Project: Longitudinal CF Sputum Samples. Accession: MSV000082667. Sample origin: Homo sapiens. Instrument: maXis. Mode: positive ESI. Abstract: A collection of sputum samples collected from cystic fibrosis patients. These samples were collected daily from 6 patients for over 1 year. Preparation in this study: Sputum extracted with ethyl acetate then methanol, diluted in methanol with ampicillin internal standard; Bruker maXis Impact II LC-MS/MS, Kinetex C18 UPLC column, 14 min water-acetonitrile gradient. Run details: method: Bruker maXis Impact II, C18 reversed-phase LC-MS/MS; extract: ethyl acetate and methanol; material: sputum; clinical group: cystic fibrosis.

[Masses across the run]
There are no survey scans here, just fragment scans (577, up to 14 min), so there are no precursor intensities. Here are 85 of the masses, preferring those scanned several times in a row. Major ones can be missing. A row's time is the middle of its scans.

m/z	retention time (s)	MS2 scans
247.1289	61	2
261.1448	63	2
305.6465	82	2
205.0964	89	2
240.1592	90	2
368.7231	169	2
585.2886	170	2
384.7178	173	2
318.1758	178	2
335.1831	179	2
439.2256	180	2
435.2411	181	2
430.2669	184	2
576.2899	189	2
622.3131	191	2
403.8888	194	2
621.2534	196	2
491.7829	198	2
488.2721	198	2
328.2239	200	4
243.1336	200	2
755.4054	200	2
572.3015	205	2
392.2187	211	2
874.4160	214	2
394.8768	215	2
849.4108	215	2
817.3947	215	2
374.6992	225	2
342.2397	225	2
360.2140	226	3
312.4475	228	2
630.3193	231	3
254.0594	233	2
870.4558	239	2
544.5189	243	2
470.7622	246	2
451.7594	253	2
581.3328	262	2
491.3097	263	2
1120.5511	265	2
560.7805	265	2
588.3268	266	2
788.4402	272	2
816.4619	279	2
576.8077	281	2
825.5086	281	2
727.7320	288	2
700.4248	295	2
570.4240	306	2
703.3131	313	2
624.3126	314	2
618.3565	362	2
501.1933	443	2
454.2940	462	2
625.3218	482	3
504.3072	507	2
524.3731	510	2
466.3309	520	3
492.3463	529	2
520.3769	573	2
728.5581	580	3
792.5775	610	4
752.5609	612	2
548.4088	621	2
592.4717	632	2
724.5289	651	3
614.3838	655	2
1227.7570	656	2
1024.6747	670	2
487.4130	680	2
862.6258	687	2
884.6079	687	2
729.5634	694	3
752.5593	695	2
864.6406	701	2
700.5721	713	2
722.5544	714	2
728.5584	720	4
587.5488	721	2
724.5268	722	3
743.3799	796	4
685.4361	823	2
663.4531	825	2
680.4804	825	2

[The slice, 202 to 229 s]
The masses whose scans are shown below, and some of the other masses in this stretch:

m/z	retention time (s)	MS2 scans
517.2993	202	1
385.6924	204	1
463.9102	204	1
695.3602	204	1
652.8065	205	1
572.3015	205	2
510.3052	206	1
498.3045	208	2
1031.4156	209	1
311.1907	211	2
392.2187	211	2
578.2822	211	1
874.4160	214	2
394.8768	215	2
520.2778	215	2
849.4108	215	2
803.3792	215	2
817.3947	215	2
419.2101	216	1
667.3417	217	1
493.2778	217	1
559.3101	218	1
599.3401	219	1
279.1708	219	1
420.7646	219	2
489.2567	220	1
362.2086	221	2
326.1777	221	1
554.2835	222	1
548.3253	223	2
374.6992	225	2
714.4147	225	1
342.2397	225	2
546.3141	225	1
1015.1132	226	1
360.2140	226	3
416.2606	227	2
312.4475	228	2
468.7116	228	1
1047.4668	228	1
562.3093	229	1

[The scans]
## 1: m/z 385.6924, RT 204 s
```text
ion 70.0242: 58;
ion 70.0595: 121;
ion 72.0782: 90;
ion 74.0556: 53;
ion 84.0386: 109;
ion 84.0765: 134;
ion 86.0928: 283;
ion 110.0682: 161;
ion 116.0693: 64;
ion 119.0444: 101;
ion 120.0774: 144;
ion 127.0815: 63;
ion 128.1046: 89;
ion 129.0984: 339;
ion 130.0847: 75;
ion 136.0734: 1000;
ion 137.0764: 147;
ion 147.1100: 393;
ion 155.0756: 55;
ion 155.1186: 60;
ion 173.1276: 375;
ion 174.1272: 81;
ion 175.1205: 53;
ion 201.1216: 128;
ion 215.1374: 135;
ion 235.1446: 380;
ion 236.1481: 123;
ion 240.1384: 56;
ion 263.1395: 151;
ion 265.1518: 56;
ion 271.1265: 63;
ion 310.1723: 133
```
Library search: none. No confident formula. Fragments with one fitting formula: 174.1272 C12H16N+, 116.0693 C5H10NO2+.

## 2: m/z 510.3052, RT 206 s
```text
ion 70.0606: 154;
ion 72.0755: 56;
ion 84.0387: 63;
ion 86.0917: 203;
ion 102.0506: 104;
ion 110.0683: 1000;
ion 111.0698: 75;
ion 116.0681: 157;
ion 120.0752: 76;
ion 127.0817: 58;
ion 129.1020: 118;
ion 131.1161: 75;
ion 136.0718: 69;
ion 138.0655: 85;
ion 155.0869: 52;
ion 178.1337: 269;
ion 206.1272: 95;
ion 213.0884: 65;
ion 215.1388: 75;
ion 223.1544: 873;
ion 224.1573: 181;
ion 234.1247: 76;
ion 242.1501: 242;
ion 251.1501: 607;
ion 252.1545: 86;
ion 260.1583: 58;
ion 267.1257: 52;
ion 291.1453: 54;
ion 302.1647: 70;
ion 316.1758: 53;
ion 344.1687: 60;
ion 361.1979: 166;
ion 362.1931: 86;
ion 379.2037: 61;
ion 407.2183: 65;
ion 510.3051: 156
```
Ion C23H40N7O6+, likely [M+H]+ of C23H39N7O6; structure open.
Annotated peaks:
- 136.0718 = C3H10N3O3+
- 138.0655 = C6H8N3O+
- 178.1337 = C10H16N3+
- 206.1272 = C11H16N3O+
- 213.0884 = C10H9N6+
- 215.1388 = C10H19N2O3+
- 251.1501 = C12H19N4O2+
- 302.1647 = C20H20N3+
- 510.3051 = C23H40N7O6+ (precursor)

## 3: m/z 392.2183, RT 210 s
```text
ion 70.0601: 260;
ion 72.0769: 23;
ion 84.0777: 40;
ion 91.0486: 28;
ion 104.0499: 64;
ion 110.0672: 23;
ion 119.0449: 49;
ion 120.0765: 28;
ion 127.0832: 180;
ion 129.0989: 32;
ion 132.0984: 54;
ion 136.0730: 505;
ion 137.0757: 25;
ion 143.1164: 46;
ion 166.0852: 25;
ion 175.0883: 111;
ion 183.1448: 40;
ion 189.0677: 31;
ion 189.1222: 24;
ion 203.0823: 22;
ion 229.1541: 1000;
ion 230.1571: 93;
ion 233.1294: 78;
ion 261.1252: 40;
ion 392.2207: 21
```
[M+H]+ of C20H29N3O5; a weak lead is Tyr-Pro-Ile, CCC(C)C(NC(=O)C1CCCN1C(=O)C(N)Cc1ccc(O)cc1)C(=O)O or something close to it.
Possible structures for C20H29N3O5 [M+H]+ (probability):
- 0.11 Tyr-Pro-Ile, CCC(C)C(NC(=O)C1CCCN1C(=O)C(N)Cc1ccc(O)cc1)C(=O)O
- 0.09 Tyr-Pro-Leu, CC(C)CC(NC(=O)C1CCCN1C(=O)C(N)Cc1ccc(O)cc1)C(=O)O
- 0.80 something else
Annotated peaks:
- 104.0499 = C7H6N+
- 119.0449 = C3H7N2O3+
- 143.1164 = C7H15N2O+
- 229.1541 = C11H21N2O3+
- 392.2207 = C20H30N3O5+ (precursor)

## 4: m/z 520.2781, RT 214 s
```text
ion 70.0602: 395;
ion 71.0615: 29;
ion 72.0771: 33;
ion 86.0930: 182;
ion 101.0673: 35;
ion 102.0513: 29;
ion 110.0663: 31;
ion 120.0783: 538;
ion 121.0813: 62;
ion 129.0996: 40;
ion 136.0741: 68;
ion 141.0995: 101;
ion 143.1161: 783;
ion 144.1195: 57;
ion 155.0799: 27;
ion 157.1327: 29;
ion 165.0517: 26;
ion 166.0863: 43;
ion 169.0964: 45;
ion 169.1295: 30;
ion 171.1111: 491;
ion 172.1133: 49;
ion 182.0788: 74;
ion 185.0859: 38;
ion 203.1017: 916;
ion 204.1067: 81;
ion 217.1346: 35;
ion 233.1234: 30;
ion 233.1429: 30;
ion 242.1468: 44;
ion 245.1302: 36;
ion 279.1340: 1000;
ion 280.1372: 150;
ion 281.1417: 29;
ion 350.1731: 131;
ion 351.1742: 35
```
Ion C25H38N5O7+, likely [M+H]+ of C25H37N5O7; structure open.
Annotated peaks:
- 166.0863 = C9H12NO2+
- 169.0964 = C8H13N2O2+
- 203.1017 = C8H15N2O4+
- 279.1340 = C14H19N2O4+
- 350.1731 = C22H24NO3+

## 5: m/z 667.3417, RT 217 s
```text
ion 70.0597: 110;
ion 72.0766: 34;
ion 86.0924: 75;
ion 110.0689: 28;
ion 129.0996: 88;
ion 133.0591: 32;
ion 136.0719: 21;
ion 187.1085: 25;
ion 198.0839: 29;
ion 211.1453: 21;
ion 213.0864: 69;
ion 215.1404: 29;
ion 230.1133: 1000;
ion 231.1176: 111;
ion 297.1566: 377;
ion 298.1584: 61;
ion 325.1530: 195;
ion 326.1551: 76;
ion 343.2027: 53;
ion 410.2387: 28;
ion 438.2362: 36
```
Tentative composition C29H47N8O10+.
Annotated peaks:
- 297.1566 = C14H17N8+
- 325.1530 = C19H21N2O3+

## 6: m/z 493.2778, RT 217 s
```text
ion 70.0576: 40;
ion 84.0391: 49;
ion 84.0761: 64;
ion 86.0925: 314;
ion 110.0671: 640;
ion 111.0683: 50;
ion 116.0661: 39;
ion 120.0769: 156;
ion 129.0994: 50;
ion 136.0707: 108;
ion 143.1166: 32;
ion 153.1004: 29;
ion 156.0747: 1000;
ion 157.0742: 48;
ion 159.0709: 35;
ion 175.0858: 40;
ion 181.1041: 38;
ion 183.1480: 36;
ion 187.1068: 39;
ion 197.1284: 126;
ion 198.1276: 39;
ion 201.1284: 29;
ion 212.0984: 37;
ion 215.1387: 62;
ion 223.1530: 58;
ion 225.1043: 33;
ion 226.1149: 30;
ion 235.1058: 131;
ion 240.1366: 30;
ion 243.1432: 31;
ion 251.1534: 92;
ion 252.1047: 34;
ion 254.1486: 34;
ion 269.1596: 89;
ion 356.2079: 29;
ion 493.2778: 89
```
Tentative composition C23H37N6O6+.
Annotated peaks:
- 136.0707 = C3H10N3O3+
- 175.0858 = C10H11N2O+
- 197.1284 = C10H17N2O2+
- 215.1387 = C10H19N2O3+
- 223.1530 = C10H23O5+
- 251.1534 = C17H19N2+
- 269.1596 = C12H21N4O3+
- 493.2778 = C23H37N6O6+ (precursor)

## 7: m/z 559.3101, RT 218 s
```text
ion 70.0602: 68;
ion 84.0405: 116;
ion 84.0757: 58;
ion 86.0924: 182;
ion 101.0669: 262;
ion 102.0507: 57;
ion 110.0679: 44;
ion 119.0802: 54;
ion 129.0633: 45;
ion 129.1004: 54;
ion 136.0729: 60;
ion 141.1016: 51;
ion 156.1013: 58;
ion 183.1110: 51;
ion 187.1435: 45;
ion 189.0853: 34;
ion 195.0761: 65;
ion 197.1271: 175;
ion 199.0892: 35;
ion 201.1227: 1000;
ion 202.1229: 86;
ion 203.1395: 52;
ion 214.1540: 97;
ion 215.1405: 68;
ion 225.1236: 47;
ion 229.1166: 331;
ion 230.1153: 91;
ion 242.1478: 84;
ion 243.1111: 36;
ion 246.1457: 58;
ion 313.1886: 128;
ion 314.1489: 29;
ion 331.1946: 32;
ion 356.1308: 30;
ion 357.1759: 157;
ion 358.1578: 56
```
Ion C24H43N6O9+, likely [M+H]+ of C24H42N6O9; structure open.
Annotated peaks:
- 119.0802 = C4H11N2O2+
- 141.1016 = C7H13N2O+
- 156.1013 = C8H14NO2+
- 187.1435 = C9H19N2O2+
- 195.0761 = C9H11N2O3+
- 197.1271 = C10H17N2O2+
- 201.1227 = C9H17N2O3+
- 202.1229 = C13H16NO+
- 203.1395 = C9H19N2O3+
- 214.1540 = C10H20N3O2+
- 225.1236 = C11H17N2O3+
- 229.1166 = C10H17N2O4+
- 313.1886 = C16H27NO5+•
- 357.1759 = C15H25N4O6+

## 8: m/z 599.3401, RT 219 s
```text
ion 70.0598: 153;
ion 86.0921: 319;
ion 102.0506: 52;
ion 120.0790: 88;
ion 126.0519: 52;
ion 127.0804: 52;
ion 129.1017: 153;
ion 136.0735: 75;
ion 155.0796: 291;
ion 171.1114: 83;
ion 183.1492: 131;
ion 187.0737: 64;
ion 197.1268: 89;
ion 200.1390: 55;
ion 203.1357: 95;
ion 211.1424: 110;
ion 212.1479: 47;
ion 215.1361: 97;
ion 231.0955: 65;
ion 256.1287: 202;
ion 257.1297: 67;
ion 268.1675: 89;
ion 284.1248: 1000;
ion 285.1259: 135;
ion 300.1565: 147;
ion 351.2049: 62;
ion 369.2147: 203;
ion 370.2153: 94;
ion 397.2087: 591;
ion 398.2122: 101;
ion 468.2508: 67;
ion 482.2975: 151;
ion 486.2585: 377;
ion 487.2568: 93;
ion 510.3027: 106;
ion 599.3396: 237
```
Ion C27H47N6O9+, likely [M+H]+ of C27H46N6O9; structure open.
Annotated peaks:
- 155.0796 = C5H9N5O+•
- 171.1114 = C8H15N2O2+
- 183.1492 = C10H19N2O+
- 187.0737 = C12H11O2+
- 197.1268 = C10H17N2O2+
- 200.1390 = C9H18N3O2+
- 211.1424 = C11H19N2O2+
- 256.1287 = C11H18N3O4+
- 369.2147 = C19H31NO6+•
- 482.2975 = C23H40N5O6+
- 486.2585 = C26H36N3O6+
- 510.3027 = C25H42N4O7+•
- 599.3396 = C27H47N6O9+ (precursor)

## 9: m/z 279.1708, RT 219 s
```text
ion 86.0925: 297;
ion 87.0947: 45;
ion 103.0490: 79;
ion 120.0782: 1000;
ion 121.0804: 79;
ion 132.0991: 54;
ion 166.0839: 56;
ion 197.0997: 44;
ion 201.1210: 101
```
Ion C15H23N2O3+, likely [M+H]+ of C15H22N2O3; structure open. Class: Carboxylic acids and derivatives. A better scan would help confirm this.
Possible structures for C15H22N2O3 [M+H]+ (probability):
- 0.08 H-Phe-Leu-OH, CC(C)CC(NC(=O)C(N)Cc1ccccc1)C(=O)O
- 0.03 Phenylalanylisoleucine, CCC(C)C(NC(=O)C(N)Cc1ccccc1)C(=O)O
- 0.89 something else
Annotated peaks:
- 103.0490 = C3H7N2O2+

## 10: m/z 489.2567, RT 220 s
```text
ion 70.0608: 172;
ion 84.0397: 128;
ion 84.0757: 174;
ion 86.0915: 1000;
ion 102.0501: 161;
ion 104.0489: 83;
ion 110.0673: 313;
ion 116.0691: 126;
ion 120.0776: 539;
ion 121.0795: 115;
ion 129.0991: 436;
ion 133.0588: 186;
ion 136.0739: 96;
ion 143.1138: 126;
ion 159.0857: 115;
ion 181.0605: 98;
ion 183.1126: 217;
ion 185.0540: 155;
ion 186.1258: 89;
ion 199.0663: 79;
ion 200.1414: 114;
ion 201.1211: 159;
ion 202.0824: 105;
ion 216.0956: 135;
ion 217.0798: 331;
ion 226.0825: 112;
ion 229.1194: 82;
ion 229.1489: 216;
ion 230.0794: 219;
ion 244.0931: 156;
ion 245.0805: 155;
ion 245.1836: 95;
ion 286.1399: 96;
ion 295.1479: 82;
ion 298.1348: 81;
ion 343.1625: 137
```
Ion formula C21H37N4O9+; adduct and structure open. A better scan would help confirm this.

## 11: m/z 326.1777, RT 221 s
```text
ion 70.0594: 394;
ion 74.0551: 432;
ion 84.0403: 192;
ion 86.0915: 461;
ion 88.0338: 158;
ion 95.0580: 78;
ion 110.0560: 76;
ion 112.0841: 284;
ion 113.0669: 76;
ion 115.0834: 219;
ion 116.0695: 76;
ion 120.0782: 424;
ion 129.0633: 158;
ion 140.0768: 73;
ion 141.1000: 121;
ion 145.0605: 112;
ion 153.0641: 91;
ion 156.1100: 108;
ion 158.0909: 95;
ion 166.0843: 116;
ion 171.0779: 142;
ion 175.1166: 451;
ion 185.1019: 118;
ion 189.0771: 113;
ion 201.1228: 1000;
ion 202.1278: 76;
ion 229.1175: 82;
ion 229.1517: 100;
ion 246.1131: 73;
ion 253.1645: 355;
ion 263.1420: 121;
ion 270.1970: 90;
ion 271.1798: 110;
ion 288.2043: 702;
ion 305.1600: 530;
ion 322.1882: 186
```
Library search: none. No confident formula. Fragments with one fitting formula: 158.0909 C6H12N3O2+, 116.0695 C5H10NO2+.

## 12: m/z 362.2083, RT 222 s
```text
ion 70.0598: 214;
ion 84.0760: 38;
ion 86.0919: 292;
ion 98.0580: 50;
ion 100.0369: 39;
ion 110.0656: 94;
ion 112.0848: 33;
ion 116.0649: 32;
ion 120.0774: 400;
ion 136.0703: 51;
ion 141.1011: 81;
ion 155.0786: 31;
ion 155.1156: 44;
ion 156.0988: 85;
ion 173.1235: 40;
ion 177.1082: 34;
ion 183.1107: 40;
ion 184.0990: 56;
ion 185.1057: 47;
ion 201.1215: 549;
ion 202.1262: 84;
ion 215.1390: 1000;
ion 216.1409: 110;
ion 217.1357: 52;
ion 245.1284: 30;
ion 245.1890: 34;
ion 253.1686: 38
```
[M+H]+ of C19H27N3O4; a weak lead is Phe-Pro-Val, CC(C)C(NC(=O)C1CCCN1C(=O)C(N)Cc1ccccc1)C(=O)O or something close to it.
Annotated peaks:
- 136.0703 = C3H10N3O3+
- 141.1011 = C7H13N2O+
- 185.1057 = C12H13N2+
- 201.1215 = C9H17N2O3+
- 215.1390 = C10H19N2O3+

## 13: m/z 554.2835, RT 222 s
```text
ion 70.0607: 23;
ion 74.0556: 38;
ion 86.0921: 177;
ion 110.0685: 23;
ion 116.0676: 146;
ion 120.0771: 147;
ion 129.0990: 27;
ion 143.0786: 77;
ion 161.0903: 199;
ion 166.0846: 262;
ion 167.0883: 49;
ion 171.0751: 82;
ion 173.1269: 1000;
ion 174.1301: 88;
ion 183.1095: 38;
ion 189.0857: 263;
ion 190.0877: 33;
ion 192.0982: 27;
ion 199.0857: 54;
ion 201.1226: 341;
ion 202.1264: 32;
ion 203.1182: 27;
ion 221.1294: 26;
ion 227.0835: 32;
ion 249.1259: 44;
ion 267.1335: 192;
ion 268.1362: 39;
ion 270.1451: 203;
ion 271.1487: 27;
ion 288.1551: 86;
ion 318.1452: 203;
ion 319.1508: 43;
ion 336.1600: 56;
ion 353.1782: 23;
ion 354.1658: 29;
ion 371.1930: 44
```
Ion C25H40N5O9+, likely [M+H]+ of C25H39N5O9; structure open.
Possible structures for C25H39N5O9 [M+H]+ (probability):
- 0.07 CC(C)CC(NC(=O)C(N)CO)C(=O)NC(CO)C(=O)NC(C(=O)NC(Cc1ccccc1)C(=O)O)C(C)O (in silico)
- 0.04 CCC(C)C(NC(=O)C(N)CO)C(=O)NC(CO)C(=O)NC(C(=O)NC(Cc1ccccc1)C(=O)O)C(C)O (in silico)
- 0.89 something else
Annotated peaks:
- 166.0846 = C7H10N4O+•
- 171.0751 = C7H11N2O3+
- 173.1269 = C8H17N2O2+
- 189.0857 = C7H13N2O4+
- 199.0857 = C12H11N2O+
- 201.1226 = C9H17N2O3+
- 249.1259 = C18H17O+
- 267.1335 = C13H19N2O4+
- 288.1551 = C12H22N3O5+

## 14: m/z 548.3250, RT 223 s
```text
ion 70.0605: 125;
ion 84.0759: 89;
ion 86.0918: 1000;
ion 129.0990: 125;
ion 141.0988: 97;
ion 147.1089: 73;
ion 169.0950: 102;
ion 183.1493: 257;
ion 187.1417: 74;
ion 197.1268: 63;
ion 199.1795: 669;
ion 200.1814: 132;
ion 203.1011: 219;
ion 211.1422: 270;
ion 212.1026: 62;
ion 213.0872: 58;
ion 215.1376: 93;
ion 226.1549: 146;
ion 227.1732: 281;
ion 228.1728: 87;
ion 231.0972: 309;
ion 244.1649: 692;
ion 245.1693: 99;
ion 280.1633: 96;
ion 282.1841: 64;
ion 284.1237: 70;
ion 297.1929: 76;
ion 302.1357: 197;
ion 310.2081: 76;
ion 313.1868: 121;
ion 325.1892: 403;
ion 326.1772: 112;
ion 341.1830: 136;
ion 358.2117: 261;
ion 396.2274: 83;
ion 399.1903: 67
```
Tentative composition C27H50NO8S+. The call may need more than this one scan. Much of the strong signal is not assigned to this ion.

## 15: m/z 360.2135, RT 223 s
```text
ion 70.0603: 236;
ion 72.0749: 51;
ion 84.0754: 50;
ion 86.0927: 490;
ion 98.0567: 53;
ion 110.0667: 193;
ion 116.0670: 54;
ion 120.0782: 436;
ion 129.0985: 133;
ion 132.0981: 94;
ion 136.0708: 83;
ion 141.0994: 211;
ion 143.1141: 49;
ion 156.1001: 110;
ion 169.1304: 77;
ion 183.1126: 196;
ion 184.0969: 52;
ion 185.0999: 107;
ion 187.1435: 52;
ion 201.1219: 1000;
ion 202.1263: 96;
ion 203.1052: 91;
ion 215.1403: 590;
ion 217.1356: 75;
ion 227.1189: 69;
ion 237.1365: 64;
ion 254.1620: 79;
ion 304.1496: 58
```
Tentative composition C16H30N3O6+. A better scan would help confirm this.
Possible structures for C16H29N3O6 [M+H]+ (probability):
- 0.11 Asp-Ile-Leu, CCC(C)C(NC(=O)C(N)CC(=O)O)C(=O)NC(CC(C)C)C(=O)O
- 0.08 Asp-Ile-Ile, CCC(C)C(NC(=O)C(NC(=O)C(N)CC(=O)O)C(C)CC)C(=O)O
- 0.07 Asp-Leu-Leu, CC(C)CC(NC(=O)C(CC(C)C)NC(=O)C(N)CC(=O)O)C(=O)O
- 0.05 Leu-Asp-Leu, CC(C)CC(N)C(=O)NC(CC(=O)O)C(=O)NC(CC(C)C)C(=O)O
- 0.03 Asp-Leu-Ile, CCC(C)C(NC(=O)C(CC(C)C)NC(=O)C(N)CC(=O)O)C(=O)O
- 0.66 something else
Annotated peaks:
- 136.0708 = C3H10N3O3+
- 183.1126 = C9H15N2O2+
- 184.0969 = C9H14NO3+
- 187.1435 = C9H19N2O2+
- 201.1219 = C9H17N2O3+
- 203.1052 = C13H15O2+
- 215.1403 = C13H17N3+•
- 304.1496 = C12H22N3O6+ (C4H8 lost)

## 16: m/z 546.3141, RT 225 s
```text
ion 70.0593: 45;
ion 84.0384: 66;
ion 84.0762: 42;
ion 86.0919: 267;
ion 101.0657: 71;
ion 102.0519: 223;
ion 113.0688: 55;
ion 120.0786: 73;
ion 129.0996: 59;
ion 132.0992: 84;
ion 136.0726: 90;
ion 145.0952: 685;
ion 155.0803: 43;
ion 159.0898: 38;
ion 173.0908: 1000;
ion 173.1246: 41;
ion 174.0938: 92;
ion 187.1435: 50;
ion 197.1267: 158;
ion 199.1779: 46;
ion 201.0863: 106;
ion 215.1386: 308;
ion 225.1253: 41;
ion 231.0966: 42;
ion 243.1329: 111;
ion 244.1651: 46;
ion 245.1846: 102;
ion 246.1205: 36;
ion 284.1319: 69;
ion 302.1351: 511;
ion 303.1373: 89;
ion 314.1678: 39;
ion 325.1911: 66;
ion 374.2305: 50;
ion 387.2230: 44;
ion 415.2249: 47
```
Tentative composition C24H44N5O9+.
Annotated peaks:
- 155.0803 = C7H11N2O2+
- 173.0908 = C7H13N2O3+
- 187.1435 = C9H19N2O2+
- 201.0863 = C8H13N2O4+
- 215.1386 = C10H19N2O3+
- 231.0966 = C9H15N2O5+
- 243.1329 = C11H19N2O4+
- 244.1651 = C11H22N3O3+
- 245.1846 = C12H25N2O3+
- 284.1319 = C10H22NO8+
- 374.2305 = C22H32NO4+
- 387.2230 = C17H31N4O6+

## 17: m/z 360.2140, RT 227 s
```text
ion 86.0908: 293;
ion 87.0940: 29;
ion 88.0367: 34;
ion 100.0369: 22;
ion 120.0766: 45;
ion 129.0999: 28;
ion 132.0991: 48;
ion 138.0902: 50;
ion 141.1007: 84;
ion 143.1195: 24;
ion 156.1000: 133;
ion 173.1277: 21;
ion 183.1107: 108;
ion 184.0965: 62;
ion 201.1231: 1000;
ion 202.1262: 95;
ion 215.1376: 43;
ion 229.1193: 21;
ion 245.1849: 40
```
Ion C16H30N3O6+, likely [M+H]+ of C16H29N3O6; structure open. Class: Polypeptides.
Possible structures for C16H29N3O6 [M+H]+ (probability):
- 0.11 Asp-Ile-Ile, CCC(C)C(NC(=O)C(NC(=O)C(N)CC(=O)O)C(C)CC)C(=O)O
- 0.08 Asp-Leu-Ile, CCC(C)C(NC(=O)C(CC(C)C)NC(=O)C(N)CC(=O)O)C(=O)O
- 0.07 Asp-Leu-Leu, CC(C)CC(NC(=O)C(CC(C)C)NC(=O)C(N)CC(=O)O)C(=O)O
- 0.07 Asp-Ile-Leu, CCC(C)C(NC(=O)C(N)CC(=O)O)C(=O)NC(CC(C)C)C(=O)O
- 0.67 something else
Annotated peaks:
- 138.0902 = C8H12NO+
- 141.1007 = C7H13N2O+
- 184.0965 = C9H14NO3+
- 201.1231 = C9H17N2O3+
- 215.1376 = C10H19N2O3+

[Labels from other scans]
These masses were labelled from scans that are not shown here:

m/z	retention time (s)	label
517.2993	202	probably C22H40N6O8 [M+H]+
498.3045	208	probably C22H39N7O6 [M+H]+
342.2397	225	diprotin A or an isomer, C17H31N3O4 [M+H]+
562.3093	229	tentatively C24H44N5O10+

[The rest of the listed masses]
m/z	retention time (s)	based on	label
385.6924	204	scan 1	unassigned
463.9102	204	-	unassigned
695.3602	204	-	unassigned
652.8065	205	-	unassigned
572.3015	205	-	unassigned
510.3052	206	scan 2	probably C23H39N7O6 [M+H]+
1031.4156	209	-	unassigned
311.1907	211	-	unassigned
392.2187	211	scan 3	tentatively Tyr-Pro-Ile or an isomer, C20H29N3O5 [M+H]+
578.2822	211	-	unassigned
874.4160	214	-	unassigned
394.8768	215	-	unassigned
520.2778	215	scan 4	probably C25H37N5O7 [M+H]+
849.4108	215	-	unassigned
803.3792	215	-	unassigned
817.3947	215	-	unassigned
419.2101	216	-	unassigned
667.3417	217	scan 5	tentatively C29H47N8O10+
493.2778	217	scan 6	tentatively C23H37N6O6+
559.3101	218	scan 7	probably C24H42N6O9 [M+H]+
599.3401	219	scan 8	probably C27H46N6O9 [M+H]+
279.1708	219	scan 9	probably C15H22N2O3 [M+H]+
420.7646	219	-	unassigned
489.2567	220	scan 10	probably C21H37N4O9+
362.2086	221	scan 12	tentatively Phe-Pro-Val or an isomer, C19H27N3O4 [M+H]+
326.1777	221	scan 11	unassigned
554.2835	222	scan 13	probably C25H39N5O9 [M+H]+
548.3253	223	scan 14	tentatively C27H50NO8S+ (the spectrum may be mixed)
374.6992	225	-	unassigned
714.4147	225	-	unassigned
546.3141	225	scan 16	tentatively C24H44N5O9+
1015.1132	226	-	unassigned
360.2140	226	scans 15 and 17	probably C16H29N3O6 [M+H]+
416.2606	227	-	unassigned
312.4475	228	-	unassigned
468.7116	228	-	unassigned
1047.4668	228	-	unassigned